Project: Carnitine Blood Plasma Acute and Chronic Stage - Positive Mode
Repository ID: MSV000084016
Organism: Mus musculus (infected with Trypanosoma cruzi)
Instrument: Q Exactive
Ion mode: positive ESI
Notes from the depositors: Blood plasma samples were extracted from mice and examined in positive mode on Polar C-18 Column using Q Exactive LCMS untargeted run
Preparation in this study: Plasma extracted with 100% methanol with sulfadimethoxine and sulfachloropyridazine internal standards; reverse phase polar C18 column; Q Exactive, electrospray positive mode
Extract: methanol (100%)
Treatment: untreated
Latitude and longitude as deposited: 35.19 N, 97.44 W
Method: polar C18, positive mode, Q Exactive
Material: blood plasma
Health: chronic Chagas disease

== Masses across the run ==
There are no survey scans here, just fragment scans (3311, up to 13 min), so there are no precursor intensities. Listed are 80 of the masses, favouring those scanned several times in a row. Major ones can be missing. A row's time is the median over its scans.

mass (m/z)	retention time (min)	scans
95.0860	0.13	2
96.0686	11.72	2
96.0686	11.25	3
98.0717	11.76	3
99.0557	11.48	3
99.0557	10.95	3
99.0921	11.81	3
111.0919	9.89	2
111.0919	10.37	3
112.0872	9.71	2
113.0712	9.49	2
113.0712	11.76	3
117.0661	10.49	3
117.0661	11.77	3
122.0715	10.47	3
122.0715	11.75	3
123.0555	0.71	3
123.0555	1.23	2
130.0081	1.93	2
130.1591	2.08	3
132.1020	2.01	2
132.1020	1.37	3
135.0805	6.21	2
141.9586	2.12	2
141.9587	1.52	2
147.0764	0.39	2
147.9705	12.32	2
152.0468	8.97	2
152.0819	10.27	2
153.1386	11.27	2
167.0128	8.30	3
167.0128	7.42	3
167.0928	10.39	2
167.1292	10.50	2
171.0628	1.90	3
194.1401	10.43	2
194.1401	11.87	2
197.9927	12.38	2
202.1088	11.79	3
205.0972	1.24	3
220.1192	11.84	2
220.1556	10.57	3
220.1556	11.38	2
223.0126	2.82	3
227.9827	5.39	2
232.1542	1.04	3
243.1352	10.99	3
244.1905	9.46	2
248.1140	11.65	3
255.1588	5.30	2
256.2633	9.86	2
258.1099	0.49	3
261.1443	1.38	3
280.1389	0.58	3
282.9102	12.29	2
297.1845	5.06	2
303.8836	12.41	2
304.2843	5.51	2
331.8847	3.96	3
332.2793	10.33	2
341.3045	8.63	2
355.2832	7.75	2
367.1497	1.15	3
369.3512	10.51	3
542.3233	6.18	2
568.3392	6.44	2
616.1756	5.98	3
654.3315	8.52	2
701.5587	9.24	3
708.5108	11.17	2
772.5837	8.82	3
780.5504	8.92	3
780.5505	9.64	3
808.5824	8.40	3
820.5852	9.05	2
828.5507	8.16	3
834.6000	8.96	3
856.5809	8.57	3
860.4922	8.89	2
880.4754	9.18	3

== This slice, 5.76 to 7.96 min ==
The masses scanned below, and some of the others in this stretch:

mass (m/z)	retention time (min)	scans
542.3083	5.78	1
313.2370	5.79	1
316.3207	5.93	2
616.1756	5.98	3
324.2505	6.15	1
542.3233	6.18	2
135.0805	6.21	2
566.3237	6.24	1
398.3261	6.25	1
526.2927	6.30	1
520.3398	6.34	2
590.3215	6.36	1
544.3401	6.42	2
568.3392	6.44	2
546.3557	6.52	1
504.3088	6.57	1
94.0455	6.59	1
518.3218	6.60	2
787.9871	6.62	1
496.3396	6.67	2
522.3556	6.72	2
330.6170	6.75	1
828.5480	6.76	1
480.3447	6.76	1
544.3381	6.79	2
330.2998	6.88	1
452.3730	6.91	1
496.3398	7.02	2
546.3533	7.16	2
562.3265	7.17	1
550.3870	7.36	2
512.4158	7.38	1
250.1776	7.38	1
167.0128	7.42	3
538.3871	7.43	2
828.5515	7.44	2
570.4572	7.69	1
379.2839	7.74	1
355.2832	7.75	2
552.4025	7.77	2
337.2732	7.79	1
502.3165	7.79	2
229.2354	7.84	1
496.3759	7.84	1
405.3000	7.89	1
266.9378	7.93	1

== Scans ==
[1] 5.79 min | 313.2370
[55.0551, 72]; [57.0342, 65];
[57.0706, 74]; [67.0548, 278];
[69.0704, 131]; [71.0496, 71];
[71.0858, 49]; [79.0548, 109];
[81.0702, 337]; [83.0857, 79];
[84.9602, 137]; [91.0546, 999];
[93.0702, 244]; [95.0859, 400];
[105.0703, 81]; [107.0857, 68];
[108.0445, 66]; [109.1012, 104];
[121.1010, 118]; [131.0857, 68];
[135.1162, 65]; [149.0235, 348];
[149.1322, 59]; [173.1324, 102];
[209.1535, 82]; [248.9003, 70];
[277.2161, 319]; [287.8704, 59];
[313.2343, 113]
Composition C18H33O4+; not identified further.
Peak formulas, by exact mass:
55.0551 C4H7+
57.0342 C3H5O+
57.0706 C4H9+
67.0548 C5H7+
69.0704 C5H9+
71.0496 C4H7O+
71.0858 C5H11+
79.0548 C6H7+
81.0702 C6H9+
83.0857 C6H11+
91.0546 C7H7+
93.0702 C7H9+
95.0859 C7H11+
105.0703 C8H9+
107.0857 C8H11+
109.1012 C8H13+
121.1010 C9H13+
131.0857 C10H11+
135.1162 C10H15+
149.1322 C11H17+
209.1535 C13H21O2+
277.2161 C18H29O2+

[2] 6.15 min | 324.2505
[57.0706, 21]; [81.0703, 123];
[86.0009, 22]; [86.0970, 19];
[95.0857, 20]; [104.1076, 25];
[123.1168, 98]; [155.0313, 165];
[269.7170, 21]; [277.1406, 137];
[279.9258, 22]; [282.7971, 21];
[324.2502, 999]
Composition C17H35NNaO3+; not identified further. Another ion of the same compound would help confirm this.

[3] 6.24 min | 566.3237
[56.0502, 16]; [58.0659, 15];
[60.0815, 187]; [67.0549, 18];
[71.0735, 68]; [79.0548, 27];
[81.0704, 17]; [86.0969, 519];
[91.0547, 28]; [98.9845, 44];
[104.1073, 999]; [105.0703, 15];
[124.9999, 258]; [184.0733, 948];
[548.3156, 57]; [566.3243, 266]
Composition C28H50NNaO7P+; not identified further. Likely class: Glycerophospholipids.
Peak formulas, by exact mass:
60.0815 C3H10N+
86.0969 C5H12N+
104.1073 C5H14NO+
566.3243 C28H50NNaO7P+ precursor

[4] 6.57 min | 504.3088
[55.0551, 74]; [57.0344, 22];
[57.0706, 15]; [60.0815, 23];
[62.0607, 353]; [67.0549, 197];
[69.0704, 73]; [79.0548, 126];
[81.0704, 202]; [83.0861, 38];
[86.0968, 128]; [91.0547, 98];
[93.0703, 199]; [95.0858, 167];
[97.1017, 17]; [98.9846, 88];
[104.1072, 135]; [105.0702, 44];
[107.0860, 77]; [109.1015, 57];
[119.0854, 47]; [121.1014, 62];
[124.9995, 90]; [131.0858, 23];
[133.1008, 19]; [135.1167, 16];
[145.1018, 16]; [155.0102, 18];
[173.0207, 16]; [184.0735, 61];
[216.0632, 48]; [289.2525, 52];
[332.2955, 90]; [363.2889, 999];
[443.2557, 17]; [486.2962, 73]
Composition C25H47NO7P+; not identified further. Likely class: Glycerophospholipids.
Peak formulas, by exact mass:
55.0551 C4H7+
62.0607 C2H8NO+
67.0549 C5H7+
69.0704 C5H9+
79.0548 C6H7+
81.0704 C6H9+
86.0968 C5H12N+
91.0547 C7H7+
93.0703 C7H9+
95.0858 C7H11+
98.9846 H4O4P+
104.1072 C5H14NO+
105.0702 C8H9+
107.0860 C8H11+
109.1015 C8H13+
119.0854 C9H11+
121.1014 C9H13+
124.9995 C2H6O4P+
184.0735 C5H15NO4P+
216.0632 C5H15NO6P+
289.2525 C20H33O+
332.2955 C22H38NO+
363.2889 C23H39O3+

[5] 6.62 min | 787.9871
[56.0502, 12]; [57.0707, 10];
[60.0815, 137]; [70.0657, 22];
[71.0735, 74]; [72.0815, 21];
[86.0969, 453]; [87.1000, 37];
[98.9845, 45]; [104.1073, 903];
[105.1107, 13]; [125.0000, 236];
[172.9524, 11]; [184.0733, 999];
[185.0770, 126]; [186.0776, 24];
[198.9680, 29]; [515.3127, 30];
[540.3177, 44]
Low-mass fragments fit 104.1073 C5H14NO+, 86.0969 C5H12N+, 60.0815 C3H10N+. Formula: undetermined. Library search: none.

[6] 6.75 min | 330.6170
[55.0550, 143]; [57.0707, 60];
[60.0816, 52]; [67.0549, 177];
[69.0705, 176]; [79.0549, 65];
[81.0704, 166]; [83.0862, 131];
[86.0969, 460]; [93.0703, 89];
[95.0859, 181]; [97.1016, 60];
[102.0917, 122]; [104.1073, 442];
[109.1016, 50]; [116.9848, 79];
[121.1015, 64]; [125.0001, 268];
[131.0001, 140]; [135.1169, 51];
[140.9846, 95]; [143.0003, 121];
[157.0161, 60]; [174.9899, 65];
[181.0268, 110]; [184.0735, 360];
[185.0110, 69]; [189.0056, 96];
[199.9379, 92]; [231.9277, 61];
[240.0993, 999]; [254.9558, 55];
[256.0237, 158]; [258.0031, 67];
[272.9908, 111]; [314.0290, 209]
Low-mass fragments fit 121.1015 C9H13+, 109.1016 C8H13+, 104.1073 C5H14NO+, 102.0917 C5H12NO+, 97.1016 C7H13+, 95.0859 C7H11+, 93.0703 C7H9+, 86.0969 C5H12N+, 83.0862 C6H11+, 81.0704 C6H9+, 79.0549 C6H7+, 69.0705 C5H9+, 67.0549 C5H7+, 60.0816 C3H10N+, 57.0707 C4H9+, 55.0550 C4H7+. Formula: undetermined. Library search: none.

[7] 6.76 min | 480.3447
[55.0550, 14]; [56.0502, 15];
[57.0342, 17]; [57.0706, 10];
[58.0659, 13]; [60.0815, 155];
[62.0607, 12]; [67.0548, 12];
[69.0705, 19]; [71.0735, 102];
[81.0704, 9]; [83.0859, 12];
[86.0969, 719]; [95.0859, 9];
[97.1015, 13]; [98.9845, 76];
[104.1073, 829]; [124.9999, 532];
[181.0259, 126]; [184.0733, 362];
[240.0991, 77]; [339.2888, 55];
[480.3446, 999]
Composition C24H51NO6P+; not identified further. Likely class: Glycerophospholipids.
Peak formulas, by exact mass:
60.0815 C3H10N+
86.0969 C5H12N+
98.9845 H4O4P+
104.1073 C5H14NO+
124.9999 C2H6O4P+
181.0259 C5H10O5P+
184.0733 C5H15NO4P+
240.0991 C8H19NO5P+
339.2888 C21H39O3+
480.3446 C24H51NO6P+ precursor

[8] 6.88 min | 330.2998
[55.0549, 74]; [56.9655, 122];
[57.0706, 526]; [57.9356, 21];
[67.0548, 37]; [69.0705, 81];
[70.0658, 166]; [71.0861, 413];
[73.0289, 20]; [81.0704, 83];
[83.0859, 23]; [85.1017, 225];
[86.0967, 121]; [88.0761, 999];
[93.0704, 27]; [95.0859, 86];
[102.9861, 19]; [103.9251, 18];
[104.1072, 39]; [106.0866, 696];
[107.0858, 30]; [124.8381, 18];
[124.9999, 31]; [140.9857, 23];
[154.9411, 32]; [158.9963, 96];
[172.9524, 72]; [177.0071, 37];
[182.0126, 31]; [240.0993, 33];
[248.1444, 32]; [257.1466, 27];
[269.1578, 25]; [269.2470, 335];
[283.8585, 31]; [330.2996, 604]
Composition C19H40NO3+; not identified further. Likely class: Fatty Acyls.
Peak formulas, by exact mass:
55.0549 C4H7+
57.0706 C4H9+
69.0705 C5H9+
70.0658 C4H8N+
71.0861 C5H11+
81.0704 C6H9+
85.1017 C6H13+
86.0967 C5H12N+
88.0761 C4H10NO+
95.0859 C7H11+
106.0866 C4H12NO2+
269.2470 C17H33O2+
330.2996 C19H40NO3+ precursor

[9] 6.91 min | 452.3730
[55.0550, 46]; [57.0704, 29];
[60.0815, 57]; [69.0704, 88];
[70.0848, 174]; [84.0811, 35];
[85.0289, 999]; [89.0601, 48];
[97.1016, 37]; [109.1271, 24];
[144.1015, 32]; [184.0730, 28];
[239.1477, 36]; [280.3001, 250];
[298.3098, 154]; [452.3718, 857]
Ranked ion formulas (unconfirmed): C27H50NO4+, score 0.80. If C27H50NO4+: fragments: 280.3001 C19H38N+, 85.0289 C4H5O2+, 69.0704 C5H9+, 60.0815 C3H10N+, 55.0550 C4H7+. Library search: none.

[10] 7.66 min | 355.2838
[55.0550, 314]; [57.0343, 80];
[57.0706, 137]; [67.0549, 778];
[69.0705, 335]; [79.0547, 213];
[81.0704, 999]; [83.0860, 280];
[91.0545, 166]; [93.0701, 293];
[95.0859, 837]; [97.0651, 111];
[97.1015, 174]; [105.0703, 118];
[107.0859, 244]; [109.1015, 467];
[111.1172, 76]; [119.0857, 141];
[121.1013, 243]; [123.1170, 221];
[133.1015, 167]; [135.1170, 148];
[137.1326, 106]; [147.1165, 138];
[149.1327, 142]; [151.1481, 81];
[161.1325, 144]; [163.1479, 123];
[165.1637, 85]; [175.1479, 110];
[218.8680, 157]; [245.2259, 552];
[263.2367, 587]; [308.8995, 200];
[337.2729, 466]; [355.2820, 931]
Level 3: C21H38O4 | [M+H]+ | MG 18:2 or isomer. The chain is known only by its carbons and double bonds. Class: monoacylglycerol.
Peak formulas, by exact mass:
79.0547 C6H7+
81.0704 C6H9+
83.0860 C6H11+
91.0545 C7H7+
93.0701 C7H9+
95.0859 C7H11+
97.0651 C6H9O+
97.1015 C7H13+
105.0703 C8H9+
107.0859 C8H11+
109.1015 C8H13+
111.1172 C8H15+
119.0857 C9H11+
121.1013 C9H13+
123.1170 C9H15+
133.1015 C10H13+
135.1170 C10H15+
137.1326 C10H17+
147.1165 C11H15+
149.1327 C11H17+
151.1481 C11H19+
161.1325 C12H17+
163.1479 C12H19+
165.1637 C12H21+
175.1479 C13H19+
245.2259 C18H29+
263.2367 C18H31O+
355.2820 C21H39O4+ precursor

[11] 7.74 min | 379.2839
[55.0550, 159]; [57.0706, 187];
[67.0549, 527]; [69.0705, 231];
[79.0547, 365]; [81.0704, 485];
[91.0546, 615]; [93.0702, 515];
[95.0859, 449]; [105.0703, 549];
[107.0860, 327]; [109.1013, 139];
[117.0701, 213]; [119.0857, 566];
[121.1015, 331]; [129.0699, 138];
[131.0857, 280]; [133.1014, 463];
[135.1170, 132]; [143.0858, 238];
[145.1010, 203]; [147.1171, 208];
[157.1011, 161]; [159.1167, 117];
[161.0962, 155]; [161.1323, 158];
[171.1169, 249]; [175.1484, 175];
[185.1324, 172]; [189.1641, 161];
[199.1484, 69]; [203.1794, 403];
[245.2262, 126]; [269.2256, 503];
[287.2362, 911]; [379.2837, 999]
Composition C23H39O4+; not identified further. Likely class: Glycerolipids.
Peak formulas, by exact mass:
55.0550 C4H7+
57.0706 C4H9+
67.0549 C5H7+
69.0705 C5H9+
79.0547 C6H7+
81.0704 C6H9+
91.0546 C7H7+
93.0702 C7H9+
95.0859 C7H11+
105.0703 C8H9+
107.0860 C8H11+
109.1013 C8H13+
117.0701 C9H9+
119.0857 C9H11+
121.1015 C9H13+
129.0699 C10H9+
131.0857 C10H11+
133.1014 C10H13+
135.1170 C10H15+
143.0858 C11H11+
145.1010 C11H13+
147.1171 C11H15+
157.1011 C12H13+
159.1167 C12H15+
161.0962 C11H13O+
161.1323 C12H17+
171.1169 C13H15+
175.1484 C13H19+
185.1324 C14H17+
189.1641 C14H21+
199.1484 C15H19+
203.1794 C15H23+
245.2262 C18H29+
379.2837 C23H39O4+ precursor

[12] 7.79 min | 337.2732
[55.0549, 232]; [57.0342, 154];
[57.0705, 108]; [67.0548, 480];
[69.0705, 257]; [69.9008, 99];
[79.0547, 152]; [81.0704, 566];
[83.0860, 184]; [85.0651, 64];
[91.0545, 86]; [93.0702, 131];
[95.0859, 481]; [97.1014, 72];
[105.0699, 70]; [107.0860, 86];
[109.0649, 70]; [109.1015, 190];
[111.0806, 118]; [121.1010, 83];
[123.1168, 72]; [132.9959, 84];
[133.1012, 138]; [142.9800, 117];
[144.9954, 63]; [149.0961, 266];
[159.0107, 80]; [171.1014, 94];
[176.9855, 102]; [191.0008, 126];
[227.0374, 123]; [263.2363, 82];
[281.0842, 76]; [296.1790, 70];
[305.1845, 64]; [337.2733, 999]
Appears at about the same time as scan 10, and together they fit one molecule, C21H38O4, as [M+H]+ there and [M+H-H2O]+ here. So this ion is probably C21H37O3+.
Peak formulas, by exact mass:
55.0549 C4H7+
57.0342 C3H5O+
57.0705 C4H9+
67.0548 C5H7+
69.0705 C5H9+
79.0547 C6H7+
81.0704 C6H9+
83.0860 C6H11+
85.0651 C5H9O+
91.0545 C7H7+
93.0702 C7H9+
95.0859 C7H11+
97.1014 C7H13+
105.0699 C8H9+
107.0860 C8H11+
109.0649 C7H9O+
109.1015 C8H13+
111.0806 C7H11O+
121.1010 C9H13+
123.1168 C9H15+
133.1012 C10H13+
149.0961 C10H13O+
171.1014 C9H15O3+
337.2733 C21H37O3+ precursor

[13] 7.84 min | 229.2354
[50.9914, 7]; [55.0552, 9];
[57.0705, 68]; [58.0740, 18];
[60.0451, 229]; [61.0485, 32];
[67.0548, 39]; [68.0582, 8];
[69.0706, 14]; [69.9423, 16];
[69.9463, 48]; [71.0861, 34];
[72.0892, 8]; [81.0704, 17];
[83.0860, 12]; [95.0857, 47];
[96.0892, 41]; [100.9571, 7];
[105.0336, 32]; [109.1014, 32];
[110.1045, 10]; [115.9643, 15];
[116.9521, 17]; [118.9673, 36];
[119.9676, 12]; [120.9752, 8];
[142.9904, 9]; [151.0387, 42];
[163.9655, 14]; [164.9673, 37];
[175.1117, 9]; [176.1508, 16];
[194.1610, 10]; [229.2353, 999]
Composition C14H30NO+; not identified further. What was isolated is the M+1 isotope of that ion.

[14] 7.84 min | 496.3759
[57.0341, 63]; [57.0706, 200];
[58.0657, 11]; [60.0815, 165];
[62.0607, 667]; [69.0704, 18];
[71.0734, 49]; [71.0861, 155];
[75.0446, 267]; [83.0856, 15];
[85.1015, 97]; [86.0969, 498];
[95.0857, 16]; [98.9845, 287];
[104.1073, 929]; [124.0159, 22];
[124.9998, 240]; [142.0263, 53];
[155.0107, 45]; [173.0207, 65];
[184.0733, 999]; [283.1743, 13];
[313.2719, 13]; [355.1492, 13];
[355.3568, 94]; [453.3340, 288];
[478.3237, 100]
Composition C25H55NO6P+; not identified further. Likely class: Glycerophospholipids.
Peak formulas, by exact mass:
57.0341 C3H5O+
57.0706 C4H9+
60.0815 C3H10N+
62.0607 C2H8NO+
71.0861 C5H11+
75.0446 C3H7O2+
85.1015 C6H13+
86.0969 C5H12N+
98.9845 H4O4P+
104.1073 C5H14NO+
124.9998 C2H6O4P+
142.0263 C2H9NO4P+
155.0107 C3H8O5P+
173.0207 C3H10O6P+
184.0733 C5H15NO4P+
355.3568 C23H47O2+
453.3340 C23H50O6P+

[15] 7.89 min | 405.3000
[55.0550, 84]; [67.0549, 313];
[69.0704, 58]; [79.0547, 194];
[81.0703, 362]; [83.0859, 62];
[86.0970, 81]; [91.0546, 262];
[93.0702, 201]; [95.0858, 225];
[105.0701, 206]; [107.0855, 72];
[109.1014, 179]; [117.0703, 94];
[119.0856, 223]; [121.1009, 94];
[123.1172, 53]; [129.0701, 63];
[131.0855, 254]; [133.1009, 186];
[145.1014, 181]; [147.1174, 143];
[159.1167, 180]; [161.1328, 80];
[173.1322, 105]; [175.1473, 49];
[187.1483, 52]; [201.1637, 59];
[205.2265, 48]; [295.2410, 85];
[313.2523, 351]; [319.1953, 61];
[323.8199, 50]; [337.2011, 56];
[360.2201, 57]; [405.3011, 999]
Precursor ion composition C25H41O4+; no structure assigned.
Peak formulas, by exact mass:
55.0550 C4H7+
67.0549 C5H7+
69.0704 C5H9+
79.0547 C6H7+
81.0703 C6H9+
83.0859 C6H11+
91.0546 C7H7+
93.0702 C7H9+
95.0858 C7H11+
105.0701 C8H9+
107.0855 C8H11+
109.1014 C8H13+
117.0703 C9H9+
119.0856 C9H11+
121.1009 C9H13+
123.1172 C9H15+
129.0701 C10H9+
131.0855 C10H11+
133.1009 C10H13+
145.1014 C11H13+
147.1174 C11H15+
159.1167 C12H15+
161.1328 C12H17+
173.1322 C13H17+
187.1483 C14H19+
201.1637 C15H21+
313.2523 C22H33O+
405.3011 C25H41O4+ precursor

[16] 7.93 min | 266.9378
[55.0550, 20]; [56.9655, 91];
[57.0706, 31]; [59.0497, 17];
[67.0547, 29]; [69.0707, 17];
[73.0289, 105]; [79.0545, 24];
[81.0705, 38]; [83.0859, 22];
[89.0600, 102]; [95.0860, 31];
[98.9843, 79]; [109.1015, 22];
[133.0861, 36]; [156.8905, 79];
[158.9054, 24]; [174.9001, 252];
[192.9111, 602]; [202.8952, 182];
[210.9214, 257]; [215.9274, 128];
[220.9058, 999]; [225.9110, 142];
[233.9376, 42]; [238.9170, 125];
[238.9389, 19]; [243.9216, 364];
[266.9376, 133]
Reads as inorganic or metal-containing ion.

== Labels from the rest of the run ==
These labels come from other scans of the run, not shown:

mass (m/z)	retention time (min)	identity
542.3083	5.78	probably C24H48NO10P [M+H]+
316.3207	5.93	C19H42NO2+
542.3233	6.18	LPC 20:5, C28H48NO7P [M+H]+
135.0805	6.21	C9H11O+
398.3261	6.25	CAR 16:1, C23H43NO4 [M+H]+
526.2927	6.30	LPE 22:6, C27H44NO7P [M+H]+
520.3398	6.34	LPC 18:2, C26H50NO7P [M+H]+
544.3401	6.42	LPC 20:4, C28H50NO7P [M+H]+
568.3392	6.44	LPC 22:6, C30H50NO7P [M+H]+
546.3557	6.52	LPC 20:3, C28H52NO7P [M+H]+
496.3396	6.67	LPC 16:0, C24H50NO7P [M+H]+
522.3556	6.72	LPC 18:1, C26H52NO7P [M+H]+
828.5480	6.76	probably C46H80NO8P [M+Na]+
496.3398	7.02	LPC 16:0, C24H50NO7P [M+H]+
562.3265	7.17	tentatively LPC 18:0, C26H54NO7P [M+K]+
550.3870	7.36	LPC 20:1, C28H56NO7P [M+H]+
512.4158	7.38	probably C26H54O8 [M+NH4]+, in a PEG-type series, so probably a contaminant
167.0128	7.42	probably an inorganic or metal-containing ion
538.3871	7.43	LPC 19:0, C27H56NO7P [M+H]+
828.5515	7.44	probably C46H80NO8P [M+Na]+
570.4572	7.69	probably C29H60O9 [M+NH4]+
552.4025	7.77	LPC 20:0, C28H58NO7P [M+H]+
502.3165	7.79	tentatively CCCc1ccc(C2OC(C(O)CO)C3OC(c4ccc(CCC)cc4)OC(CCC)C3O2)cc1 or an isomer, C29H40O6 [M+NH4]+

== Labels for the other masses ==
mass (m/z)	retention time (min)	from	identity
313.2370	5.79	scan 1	C18H33O4+
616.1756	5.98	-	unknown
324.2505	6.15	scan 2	probably C17H35NNaO3+
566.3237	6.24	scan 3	C28H50NNaO7P+
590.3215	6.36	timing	probably [M+Na]+ of the molecule that gives 568.3392 (LPC 22:6)
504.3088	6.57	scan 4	C25H47NO7P+
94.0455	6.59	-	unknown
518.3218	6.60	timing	probably [M+Na]+ of the molecule that gives 496.3396 (LPC 16:0)
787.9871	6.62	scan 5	unknown
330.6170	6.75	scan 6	unknown
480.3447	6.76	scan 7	C24H51NO6P+
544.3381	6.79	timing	probably [M+Na]+ of the molecule that gives 522.3556 (LPC 18:1)
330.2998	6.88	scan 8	C19H40NO3+
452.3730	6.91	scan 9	unknown
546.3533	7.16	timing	probably [M+Na]+ of the molecule that gives 562.3265 (tentatively LPC 18:0)
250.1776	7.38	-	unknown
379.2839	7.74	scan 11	C23H39O4+
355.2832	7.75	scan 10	tentatively MG 18:2 or an isomer, C21H38O4 [M+H]+
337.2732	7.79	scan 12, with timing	probably [M+H-H2O]+ of the molecule that gives 355.2832 (tentatively MG 18:2 or an isomer)
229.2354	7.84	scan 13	perhaps an isotope peak of C14H30NO+
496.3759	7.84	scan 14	C25H55NO6P+
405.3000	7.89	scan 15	C25H41O4+
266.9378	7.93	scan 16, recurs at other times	probably an inorganic or metal-containing ion (perhaps background, or a peak's tail)

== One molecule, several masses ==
- At 6.44 min, 2 masses probably come from one molecule, LPC 22:6 (C30H50NO7P): 568.3392 [M+H]+ and 590.3215 [M+Na]+.
- At 6.67 min, 2 masses probably come from one molecule, LPC 16:0 (C24H50NO7P): 496.3396 [M+H]+ and 518.3218 [M+Na]+.
- At 6.72 min, 2 masses probably come from one molecule, LPC 18:1 (C26H52NO7P): 522.3556 [M+H]+ and 544.3381 [M+Na]+.
- At 7.17 min, 2 masses probably come from one molecule, tentatively LPC 18:0 (C26H54NO7P): 562.3265 [M+K]+ and 546.3533 [M+Na]+.
- At 7.75 min, 2 masses probably come from one molecule, tentatively MG 18:2 or an isomer (C21H38O4): 355.2832 [M+H]+ and 337.2732 [M+H-H2O]+.